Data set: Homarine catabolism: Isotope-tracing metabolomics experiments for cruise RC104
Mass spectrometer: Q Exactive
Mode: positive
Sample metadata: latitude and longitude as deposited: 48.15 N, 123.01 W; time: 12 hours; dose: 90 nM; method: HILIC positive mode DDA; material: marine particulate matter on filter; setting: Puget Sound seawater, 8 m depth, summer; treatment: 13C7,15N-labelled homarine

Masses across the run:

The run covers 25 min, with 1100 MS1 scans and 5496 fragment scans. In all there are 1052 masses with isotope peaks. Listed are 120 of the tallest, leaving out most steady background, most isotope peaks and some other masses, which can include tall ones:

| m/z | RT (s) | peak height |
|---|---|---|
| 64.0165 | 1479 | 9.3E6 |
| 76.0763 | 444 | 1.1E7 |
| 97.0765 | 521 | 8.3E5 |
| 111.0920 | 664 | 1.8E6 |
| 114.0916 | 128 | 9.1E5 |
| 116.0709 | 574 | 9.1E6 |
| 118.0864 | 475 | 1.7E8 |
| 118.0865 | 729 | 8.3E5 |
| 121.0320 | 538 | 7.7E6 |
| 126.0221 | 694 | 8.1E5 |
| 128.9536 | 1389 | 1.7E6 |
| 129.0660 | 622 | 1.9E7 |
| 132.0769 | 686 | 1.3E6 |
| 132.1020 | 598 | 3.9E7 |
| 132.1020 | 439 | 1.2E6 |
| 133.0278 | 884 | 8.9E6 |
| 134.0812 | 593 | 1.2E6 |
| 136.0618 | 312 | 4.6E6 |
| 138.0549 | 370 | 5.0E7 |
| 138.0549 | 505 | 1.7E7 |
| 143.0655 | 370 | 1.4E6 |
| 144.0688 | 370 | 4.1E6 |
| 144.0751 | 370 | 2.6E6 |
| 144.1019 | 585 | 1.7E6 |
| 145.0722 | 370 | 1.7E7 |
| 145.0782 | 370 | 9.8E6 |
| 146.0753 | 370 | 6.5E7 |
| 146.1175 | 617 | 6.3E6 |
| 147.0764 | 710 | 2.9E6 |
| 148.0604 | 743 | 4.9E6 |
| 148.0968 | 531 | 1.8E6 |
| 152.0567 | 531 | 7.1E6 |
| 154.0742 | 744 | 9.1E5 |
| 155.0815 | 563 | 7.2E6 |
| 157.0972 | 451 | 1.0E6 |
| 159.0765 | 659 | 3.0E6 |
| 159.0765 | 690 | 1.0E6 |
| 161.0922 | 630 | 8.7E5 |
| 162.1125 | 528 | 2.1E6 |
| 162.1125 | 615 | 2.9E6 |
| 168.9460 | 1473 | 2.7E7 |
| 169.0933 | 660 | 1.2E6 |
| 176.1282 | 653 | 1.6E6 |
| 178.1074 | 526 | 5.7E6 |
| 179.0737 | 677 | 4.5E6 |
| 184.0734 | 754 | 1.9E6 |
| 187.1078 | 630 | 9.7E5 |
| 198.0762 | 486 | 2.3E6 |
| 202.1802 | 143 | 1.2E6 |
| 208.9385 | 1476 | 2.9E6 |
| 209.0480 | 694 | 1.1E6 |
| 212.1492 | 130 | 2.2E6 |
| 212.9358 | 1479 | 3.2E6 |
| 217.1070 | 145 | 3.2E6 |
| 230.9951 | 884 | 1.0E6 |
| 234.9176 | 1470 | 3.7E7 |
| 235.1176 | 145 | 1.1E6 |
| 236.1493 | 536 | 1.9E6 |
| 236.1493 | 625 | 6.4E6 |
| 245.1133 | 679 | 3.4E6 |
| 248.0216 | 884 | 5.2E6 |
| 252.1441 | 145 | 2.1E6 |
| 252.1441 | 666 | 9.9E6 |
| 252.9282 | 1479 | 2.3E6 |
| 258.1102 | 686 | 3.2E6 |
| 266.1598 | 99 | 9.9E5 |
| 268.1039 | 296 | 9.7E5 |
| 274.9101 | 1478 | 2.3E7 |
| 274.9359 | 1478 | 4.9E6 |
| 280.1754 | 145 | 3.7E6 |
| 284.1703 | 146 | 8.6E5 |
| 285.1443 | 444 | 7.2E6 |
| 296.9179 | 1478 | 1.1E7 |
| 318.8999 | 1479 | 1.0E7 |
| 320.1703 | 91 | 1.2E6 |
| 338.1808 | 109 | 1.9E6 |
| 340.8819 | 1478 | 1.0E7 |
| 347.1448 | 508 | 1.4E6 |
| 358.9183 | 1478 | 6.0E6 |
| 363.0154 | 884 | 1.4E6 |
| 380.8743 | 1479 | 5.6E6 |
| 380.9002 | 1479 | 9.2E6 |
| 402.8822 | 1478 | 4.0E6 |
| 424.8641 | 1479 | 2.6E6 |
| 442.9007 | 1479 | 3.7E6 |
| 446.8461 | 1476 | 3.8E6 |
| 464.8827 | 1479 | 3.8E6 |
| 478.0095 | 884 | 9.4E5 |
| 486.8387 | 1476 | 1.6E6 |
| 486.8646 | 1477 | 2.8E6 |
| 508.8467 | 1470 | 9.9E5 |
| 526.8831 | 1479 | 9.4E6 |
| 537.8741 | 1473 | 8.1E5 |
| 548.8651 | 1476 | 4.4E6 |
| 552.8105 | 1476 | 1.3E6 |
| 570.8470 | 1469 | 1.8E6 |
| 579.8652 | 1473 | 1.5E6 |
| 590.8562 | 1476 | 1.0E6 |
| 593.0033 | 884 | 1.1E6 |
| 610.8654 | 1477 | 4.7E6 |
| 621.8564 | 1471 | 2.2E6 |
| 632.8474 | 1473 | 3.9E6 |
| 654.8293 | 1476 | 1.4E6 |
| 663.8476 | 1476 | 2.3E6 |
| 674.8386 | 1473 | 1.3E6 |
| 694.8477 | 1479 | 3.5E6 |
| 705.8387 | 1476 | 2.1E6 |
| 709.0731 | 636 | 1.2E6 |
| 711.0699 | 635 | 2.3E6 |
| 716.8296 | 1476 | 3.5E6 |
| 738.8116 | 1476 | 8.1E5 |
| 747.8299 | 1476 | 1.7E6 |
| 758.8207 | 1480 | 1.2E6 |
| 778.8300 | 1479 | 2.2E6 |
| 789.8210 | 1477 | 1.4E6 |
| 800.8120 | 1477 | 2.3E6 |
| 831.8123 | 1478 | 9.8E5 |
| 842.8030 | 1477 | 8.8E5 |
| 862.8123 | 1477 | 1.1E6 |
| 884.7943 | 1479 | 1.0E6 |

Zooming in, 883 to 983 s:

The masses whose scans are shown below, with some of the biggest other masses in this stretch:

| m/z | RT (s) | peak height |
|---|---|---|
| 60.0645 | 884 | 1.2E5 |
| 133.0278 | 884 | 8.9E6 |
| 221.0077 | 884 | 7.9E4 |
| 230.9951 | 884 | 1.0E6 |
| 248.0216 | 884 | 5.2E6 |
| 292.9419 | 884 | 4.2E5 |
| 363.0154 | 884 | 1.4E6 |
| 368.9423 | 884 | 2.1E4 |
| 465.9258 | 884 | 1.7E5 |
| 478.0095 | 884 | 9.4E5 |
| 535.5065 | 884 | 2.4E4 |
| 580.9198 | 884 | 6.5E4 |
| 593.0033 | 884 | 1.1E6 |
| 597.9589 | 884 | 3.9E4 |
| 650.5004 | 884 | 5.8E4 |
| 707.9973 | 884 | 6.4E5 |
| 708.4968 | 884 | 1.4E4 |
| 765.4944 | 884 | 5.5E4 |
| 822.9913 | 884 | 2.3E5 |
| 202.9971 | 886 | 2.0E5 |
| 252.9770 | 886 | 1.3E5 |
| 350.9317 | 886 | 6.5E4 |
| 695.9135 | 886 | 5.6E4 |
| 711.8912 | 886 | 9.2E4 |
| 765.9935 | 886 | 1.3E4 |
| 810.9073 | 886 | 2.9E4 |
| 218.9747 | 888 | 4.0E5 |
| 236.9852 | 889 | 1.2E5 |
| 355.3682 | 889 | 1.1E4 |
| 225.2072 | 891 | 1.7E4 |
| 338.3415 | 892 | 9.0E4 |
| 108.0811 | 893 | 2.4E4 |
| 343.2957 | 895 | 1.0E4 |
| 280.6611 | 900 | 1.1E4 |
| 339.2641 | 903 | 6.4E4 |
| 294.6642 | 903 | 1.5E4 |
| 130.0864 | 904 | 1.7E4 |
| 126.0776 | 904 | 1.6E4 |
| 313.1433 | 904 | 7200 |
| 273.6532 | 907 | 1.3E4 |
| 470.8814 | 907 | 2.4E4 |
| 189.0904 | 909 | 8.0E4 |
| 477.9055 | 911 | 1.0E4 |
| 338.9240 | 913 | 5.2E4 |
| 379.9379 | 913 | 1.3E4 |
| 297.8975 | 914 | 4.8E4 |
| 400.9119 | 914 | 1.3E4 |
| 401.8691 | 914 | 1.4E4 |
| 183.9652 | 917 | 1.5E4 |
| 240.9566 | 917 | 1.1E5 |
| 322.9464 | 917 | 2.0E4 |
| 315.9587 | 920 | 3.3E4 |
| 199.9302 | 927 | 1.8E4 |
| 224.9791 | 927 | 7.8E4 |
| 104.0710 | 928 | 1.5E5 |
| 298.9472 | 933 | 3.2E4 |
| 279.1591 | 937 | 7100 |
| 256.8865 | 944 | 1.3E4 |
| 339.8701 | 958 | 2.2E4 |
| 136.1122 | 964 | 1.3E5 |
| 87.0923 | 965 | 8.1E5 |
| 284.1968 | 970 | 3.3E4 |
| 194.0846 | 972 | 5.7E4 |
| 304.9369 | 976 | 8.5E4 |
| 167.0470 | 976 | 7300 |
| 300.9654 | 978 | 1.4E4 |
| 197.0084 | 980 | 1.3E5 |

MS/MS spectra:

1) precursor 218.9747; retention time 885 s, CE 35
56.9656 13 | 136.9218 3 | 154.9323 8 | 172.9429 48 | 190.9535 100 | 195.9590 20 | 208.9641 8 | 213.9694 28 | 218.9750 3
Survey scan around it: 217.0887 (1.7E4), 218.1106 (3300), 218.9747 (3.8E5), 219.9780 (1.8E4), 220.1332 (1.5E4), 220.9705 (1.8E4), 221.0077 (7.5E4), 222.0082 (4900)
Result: Reads as inorganic or metal-containing ion. Confidence 0.80.

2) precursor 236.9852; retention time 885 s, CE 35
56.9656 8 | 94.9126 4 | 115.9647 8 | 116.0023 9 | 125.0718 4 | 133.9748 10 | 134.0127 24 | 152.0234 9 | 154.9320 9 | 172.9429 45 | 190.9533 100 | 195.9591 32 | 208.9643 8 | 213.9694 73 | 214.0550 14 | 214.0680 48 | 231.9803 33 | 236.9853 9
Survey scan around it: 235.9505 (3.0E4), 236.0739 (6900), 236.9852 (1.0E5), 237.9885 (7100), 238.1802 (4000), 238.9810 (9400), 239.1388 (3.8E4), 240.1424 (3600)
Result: Reads as inorganic or metal-containing ion. Confidence 0.80.

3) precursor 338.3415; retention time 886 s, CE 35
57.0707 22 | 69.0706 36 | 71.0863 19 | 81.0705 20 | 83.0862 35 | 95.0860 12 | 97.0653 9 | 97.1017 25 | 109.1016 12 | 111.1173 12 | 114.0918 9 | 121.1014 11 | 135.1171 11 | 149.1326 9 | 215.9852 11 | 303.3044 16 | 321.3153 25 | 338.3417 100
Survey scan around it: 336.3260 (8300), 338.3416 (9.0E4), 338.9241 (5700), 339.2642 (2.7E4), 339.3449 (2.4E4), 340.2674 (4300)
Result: C22H44NO+; most likely C22H43NO as [M+H]+. No structure assigned. Confidence 0.94. Likely class: Fatty Acyls.
Assigned peaks:
338.3417 = precursor
321.3153 = C22H41O+
149.1326 = C11H17+
135.1171 = C10H15+
121.1014 = C9H13+
114.0918 = C6H12NO+
111.1173 = C8H15+
109.1016 = C8H13+
97.1017 = C7H13+
97.0653 = C6H9O+
95.0860 = C7H11+
83.0862 = C6H11+
81.0705 = C6H9+
71.0863 = C5H11+
69.0706 = C5H9+
57.0707 = C4H9+

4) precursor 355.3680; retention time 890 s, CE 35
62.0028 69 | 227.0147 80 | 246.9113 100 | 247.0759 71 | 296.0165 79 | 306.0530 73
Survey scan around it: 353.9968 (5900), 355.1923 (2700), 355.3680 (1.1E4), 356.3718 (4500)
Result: The ion is C22H47N2O+. Another ion of the same compound would help confirm this. Some main peaks are unassigned, so the spectrum may be mixed.

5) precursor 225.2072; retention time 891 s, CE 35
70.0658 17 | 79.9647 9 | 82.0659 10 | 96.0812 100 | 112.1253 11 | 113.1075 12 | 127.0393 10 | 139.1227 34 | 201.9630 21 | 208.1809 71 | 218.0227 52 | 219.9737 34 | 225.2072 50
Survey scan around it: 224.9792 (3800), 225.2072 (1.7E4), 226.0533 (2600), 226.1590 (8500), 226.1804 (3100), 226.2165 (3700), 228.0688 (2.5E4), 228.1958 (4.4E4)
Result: C12H25N4+; most likely C12H24N4 as [M+H]+. No structure assigned. Confidence 0.87.
Assigned peaks:
225.2072 = precursor
208.1809 = C12H22N3+
139.1227 = C8H15N2+
113.1075 = C6H13N2+
96.0812 = C6H10N+
82.0659 = C5H8N+
70.0658 = C4H8N+
Chance of each structure for C12H24N4 [M+H]+:
CC1CC2NC(C)NC3NC(C)CC(N1)C23 0.13
5,12-dimethyl-1,4,8,11-tetrazacyclotetradeca-4,11-diene, CC1=NCCNCCC(C)=NCCNCC1 0.10
CC1CC2NC(C)CC3NC(C)CC(N1)N32 0.04
not listed 0.73

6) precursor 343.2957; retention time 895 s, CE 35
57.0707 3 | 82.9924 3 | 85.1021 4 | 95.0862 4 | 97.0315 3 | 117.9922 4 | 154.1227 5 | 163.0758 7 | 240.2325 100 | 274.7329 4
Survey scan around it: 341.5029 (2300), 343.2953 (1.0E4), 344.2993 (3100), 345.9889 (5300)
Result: The ion is C19H39N2O3+. Confidence 1.00. Likely class: Carboxylic acids and derivatives.
Assigned peaks:
240.2325 = C15H30NO+
163.0758 = C10H11O2+
154.1227 = C9H16NO+

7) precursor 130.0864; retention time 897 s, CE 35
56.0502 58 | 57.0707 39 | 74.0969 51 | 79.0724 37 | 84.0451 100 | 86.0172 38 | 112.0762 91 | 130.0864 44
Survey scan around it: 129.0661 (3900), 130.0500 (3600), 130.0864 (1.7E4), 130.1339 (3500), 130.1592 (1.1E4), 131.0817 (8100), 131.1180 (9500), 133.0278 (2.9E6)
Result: C6H12NO2+; most likely C6H11NO2 as [M+H]+. No structure assigned. Confidence 0.81. The spectrum may be mixed.
Assigned peaks:
130.0864 = precursor
112.0762 = C6H10NO+
84.0451 = C4H6NO+
74.0969 = C4H12N+
57.0707 = C4H9+
56.0502 = C3H6N+

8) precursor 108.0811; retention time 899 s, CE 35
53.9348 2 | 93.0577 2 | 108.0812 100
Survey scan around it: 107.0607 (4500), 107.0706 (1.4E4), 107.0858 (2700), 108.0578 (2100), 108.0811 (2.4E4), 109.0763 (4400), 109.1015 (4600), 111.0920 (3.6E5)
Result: Tentative composition C7H10N+. May be an in-source fragment. Confidence 0.80.
Assigned peaks:
108.0812 = precursor
93.0577 = C6H7N+•

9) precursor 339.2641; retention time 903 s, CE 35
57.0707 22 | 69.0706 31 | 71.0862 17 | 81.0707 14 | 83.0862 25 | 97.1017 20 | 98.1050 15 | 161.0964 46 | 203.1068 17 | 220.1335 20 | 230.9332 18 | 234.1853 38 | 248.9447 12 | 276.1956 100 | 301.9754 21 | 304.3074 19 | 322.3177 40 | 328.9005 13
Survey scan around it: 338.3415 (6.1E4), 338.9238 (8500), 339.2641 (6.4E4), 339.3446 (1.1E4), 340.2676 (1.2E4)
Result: By mass alone: 97.1017 C7H13+, 83.0862 C6H11+, 71.0862 C5H11+.

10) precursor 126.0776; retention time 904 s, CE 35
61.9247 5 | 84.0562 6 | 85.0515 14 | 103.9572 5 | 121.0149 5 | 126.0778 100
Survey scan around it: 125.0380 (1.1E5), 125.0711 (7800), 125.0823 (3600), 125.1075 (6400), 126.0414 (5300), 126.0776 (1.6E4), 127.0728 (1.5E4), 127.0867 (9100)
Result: The ion is C4H8N5+. Confidence 1.00.
Assigned peaks:
126.0778 = precursor
84.0562 = C3H6N3+

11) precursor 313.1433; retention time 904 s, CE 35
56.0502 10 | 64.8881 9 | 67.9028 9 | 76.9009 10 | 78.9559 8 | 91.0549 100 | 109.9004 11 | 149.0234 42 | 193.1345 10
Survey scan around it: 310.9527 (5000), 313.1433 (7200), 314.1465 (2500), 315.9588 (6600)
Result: [M+H]+ of C19H20O4; a weak lead is Benzyl butyl phthalate, CCCCOC(=O)c1ccccc1C(=O)OCc1ccccc1 or something close to it. Confidence 0.59. Likely class: Benzene and substituted derivatives. A better scan would help confirm this.
Assigned peaks:
149.0234 = C8H5O3+
91.0549 = C7H7+

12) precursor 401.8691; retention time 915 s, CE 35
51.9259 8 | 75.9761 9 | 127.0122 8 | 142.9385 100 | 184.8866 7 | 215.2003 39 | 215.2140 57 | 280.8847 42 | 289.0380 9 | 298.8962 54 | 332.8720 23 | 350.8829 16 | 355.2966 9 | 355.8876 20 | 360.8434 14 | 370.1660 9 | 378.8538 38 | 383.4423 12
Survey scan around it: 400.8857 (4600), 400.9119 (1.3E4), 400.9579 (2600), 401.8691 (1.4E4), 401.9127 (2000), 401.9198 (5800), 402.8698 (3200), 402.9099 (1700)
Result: Reads as inorganic or metal-containing ion. Confidence 0.65.

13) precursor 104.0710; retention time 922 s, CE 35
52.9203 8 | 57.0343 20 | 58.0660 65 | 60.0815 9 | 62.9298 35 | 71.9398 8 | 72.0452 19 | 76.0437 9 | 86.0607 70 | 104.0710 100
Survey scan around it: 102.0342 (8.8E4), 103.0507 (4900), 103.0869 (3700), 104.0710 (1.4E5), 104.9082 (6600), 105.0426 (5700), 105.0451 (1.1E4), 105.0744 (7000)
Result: C4H10NO2+; most likely C4H9NO2 as [M+H]+. No structure assigned. Confidence 0.98. Likely class: Carboxylic acids and derivatives.
Assigned peaks:
104.0710 = precursor
86.0607 = C4H8NO+
72.0452 = C3H6NO+
60.0815 = C3H10N+
58.0660 = C3H8N+
57.0343 = C3H5O+
Chance of each structure for C4H9NO2 [M+H]+:
3-aminoisobutanoic acid, CC(CN)C(=O)O 0.46
not listed 0.54

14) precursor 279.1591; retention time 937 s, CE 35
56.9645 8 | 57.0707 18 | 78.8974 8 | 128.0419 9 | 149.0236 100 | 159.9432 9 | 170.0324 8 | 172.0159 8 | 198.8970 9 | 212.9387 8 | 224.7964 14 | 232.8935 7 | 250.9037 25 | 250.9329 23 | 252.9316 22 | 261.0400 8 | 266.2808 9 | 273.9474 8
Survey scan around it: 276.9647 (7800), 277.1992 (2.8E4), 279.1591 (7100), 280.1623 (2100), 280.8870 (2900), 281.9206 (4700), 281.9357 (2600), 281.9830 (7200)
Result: The ion is C16H23O4+. Confidence 0.96. Likely class: Benzene and substituted derivatives.
Assigned peaks:
149.0236 = C8H5O3+
57.0707 = C4H9+

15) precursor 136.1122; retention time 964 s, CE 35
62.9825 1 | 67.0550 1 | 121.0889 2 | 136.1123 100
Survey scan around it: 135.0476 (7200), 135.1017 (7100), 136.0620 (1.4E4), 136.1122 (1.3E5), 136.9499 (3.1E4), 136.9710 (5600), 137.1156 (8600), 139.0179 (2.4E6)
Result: The ion is C9H14N+. Confidence 1.00.
Assigned peaks:
136.1123 = precursor
121.0889 = C8H11N+•
67.0550 = C5H7+

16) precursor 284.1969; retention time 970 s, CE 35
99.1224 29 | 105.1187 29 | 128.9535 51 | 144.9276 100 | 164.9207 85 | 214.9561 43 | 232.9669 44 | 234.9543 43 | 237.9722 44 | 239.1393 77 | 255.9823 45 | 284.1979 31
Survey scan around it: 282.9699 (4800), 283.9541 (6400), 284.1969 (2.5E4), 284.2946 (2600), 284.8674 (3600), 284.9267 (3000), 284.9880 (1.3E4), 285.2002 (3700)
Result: Reads as inorganic or metal-containing ion. A better scan would help confirm this. Confidence 0.78.

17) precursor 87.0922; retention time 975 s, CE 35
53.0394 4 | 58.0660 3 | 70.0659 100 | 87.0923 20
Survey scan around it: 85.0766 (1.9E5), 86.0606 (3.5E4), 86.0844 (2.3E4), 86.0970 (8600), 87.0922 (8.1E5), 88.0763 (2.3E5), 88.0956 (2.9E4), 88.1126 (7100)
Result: C4H11N2+; most likely C4H10N2 as [M+H]+. No structure assigned. Confidence 0.85.
Assigned peaks:
87.0923 = precursor
70.0659 = C4H8N+
Chance of each structure for C4H10N2 [M+H]+:
2-methylprop-1-ene-1,1-diamine, CC(C)=C(N)N 0.11
1-imino-2-methylpropan-2-amine, CC(C)(N)C=N 0.04
but-3-ene-1,1-diamine, C=CCC(N)N 0.04
2-(methylideneamino)propan-2-amine, C=NC(C)(C)N 0.04
pyrrolidin-3-amine, NC1CCNC1 0.03
not listed 0.74

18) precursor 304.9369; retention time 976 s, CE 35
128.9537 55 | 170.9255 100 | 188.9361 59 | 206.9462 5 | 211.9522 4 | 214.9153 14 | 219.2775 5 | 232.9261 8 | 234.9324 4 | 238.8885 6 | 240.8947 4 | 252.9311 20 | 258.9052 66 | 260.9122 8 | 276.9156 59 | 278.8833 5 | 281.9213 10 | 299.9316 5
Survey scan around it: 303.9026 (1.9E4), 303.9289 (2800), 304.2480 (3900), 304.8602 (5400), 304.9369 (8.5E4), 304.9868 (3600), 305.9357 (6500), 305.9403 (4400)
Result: Reads as inorganic or metal-containing ion. Confidence 0.80.

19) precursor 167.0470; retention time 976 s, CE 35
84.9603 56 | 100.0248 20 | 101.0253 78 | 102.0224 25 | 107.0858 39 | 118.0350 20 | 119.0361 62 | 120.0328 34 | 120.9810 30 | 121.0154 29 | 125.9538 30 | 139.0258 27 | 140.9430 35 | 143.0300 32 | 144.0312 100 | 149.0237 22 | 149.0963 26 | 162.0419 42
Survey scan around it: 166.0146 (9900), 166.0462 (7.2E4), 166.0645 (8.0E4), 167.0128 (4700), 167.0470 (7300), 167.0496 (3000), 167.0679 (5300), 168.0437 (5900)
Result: No annotation. The spectrum may be mixed.

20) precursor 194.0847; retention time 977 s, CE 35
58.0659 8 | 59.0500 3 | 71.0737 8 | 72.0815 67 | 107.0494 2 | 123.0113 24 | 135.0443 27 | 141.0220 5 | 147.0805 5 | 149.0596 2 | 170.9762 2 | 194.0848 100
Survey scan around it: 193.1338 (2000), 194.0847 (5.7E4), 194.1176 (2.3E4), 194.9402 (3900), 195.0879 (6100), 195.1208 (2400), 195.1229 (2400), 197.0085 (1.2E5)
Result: Tentative composition C7H16NO3S+. Confidence 0.77.
Assigned peaks:
194.0848 = precursor
123.0113 = C3H7O3S+
72.0815 = C4H10N+
59.0500 = C3H7O+
58.0659 = C3H8N+

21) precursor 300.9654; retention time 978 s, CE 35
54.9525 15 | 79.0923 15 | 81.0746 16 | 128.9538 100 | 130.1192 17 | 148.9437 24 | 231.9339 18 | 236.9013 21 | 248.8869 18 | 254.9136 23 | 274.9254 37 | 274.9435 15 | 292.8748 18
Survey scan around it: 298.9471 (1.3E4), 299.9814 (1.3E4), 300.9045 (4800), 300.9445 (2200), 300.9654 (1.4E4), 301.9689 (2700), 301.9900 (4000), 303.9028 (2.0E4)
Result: Reads as inorganic or metal-containing ion. Confidence 0.65.

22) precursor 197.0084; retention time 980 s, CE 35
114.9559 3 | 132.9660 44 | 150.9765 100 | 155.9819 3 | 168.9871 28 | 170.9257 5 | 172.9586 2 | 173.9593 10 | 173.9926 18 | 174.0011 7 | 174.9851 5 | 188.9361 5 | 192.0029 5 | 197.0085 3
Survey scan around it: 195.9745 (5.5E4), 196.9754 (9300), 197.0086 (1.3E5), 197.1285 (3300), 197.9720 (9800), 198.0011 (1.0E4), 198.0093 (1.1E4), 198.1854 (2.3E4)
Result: Reads as inorganic or metal-containing ion. Confidence 0.80.

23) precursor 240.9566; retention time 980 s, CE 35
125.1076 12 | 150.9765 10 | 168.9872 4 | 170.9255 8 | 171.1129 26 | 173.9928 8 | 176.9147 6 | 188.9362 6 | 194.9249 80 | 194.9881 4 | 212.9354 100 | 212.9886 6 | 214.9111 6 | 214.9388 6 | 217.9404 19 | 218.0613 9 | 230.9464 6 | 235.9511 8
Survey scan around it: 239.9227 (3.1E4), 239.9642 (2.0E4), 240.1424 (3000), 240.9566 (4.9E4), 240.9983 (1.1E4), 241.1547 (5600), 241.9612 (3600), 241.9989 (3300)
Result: Reads as inorganic or metal-containing ion. Confidence 0.80.

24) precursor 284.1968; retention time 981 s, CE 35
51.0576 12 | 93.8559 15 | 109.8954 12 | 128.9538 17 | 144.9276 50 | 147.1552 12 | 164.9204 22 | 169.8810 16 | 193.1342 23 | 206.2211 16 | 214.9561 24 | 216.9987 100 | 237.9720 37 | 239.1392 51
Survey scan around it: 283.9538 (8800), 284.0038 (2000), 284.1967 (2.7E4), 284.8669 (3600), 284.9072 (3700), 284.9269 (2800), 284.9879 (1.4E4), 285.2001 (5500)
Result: Reads as inorganic or metal-containing ion. A better scan would help confirm this. Confidence 0.78.

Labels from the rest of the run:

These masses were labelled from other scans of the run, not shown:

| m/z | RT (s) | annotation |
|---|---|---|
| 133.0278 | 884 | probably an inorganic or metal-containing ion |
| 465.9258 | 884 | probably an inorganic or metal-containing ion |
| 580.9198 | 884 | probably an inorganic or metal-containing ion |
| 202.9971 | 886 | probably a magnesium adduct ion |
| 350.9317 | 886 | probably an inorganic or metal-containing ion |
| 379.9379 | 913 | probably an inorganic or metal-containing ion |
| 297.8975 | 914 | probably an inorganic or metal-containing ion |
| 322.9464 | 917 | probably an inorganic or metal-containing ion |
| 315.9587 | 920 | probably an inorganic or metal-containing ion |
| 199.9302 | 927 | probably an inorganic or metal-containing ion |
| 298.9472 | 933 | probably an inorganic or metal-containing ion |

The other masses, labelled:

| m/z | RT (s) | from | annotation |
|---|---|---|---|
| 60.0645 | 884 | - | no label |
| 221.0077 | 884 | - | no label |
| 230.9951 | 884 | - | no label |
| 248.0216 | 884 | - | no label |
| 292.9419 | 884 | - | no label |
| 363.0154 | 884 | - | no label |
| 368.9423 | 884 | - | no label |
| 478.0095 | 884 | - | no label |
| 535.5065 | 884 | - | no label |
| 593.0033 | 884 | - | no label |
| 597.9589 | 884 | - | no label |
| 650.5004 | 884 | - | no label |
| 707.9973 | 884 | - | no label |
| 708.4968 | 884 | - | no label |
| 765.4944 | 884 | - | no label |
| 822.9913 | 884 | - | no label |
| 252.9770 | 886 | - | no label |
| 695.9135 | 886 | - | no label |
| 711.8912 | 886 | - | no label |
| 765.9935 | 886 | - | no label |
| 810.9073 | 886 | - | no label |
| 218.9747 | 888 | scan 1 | probably an inorganic or metal-containing ion |
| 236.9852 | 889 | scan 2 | probably an inorganic or metal-containing ion |
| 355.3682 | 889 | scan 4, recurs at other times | probably C22H47N2O+ (the spectrum may be mixed) (perhaps background, or a peak's tail) |
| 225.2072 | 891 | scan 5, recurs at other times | probably C12H24N4 [M+H]+ (perhaps background, or a peak's tail) |
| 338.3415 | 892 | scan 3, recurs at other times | probably C22H43NO [M+H]+ (perhaps background, or a peak's tail) |
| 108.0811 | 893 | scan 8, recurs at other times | tentatively C7H10N+ (perhaps background, or a peak's tail) |
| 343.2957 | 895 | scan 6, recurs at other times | C19H39N2O3+ (perhaps background, or a peak's tail) |
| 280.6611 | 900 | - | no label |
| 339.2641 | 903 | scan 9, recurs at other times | no label (perhaps background, or a peak's tail) |
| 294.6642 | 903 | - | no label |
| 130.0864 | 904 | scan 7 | probably C6H11NO2 [M+H]+ (the spectrum may be mixed) |
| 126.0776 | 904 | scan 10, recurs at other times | C4H8N5+ (perhaps background, or a peak's tail) |
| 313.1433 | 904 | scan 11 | tentatively Benzyl butyl phthalate or an isomer, C19H20O4 [M+H]+, usually a lab contaminant |
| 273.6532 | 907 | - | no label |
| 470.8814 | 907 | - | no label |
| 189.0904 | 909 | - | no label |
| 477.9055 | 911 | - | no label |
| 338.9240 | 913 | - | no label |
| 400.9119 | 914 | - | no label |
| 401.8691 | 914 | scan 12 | probably an inorganic or metal-containing ion |
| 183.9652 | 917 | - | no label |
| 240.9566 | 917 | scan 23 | probably an inorganic or metal-containing ion |
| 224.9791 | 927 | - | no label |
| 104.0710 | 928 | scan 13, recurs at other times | probably C4H9NO2 [M+H]+ (perhaps background, or a peak's tail) |
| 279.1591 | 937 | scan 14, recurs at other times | C16H23O4+ (perhaps background, or a peak's tail) |
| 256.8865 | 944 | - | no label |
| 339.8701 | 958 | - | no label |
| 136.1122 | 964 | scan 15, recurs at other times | C9H14N+ (perhaps background, or a peak's tail) |
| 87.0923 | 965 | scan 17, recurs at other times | probably C4H10N2 [M+H]+ (perhaps background, or a peak's tail) |
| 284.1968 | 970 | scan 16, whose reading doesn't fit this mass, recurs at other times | no label (perhaps background, or a peak's tail) |
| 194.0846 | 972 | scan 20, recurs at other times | tentatively C7H16NO3S+ (perhaps background, or a peak's tail) |
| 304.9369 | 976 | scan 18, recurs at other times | probably an inorganic or metal-containing ion (perhaps background, or a peak's tail) |
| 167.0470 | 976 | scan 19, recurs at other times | no label (perhaps background, or a peak's tail) |
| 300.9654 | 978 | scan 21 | probably an inorganic or metal-containing ion |
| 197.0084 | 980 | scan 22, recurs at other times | probably an inorganic or metal-containing ion (perhaps background, or a peak's tail) |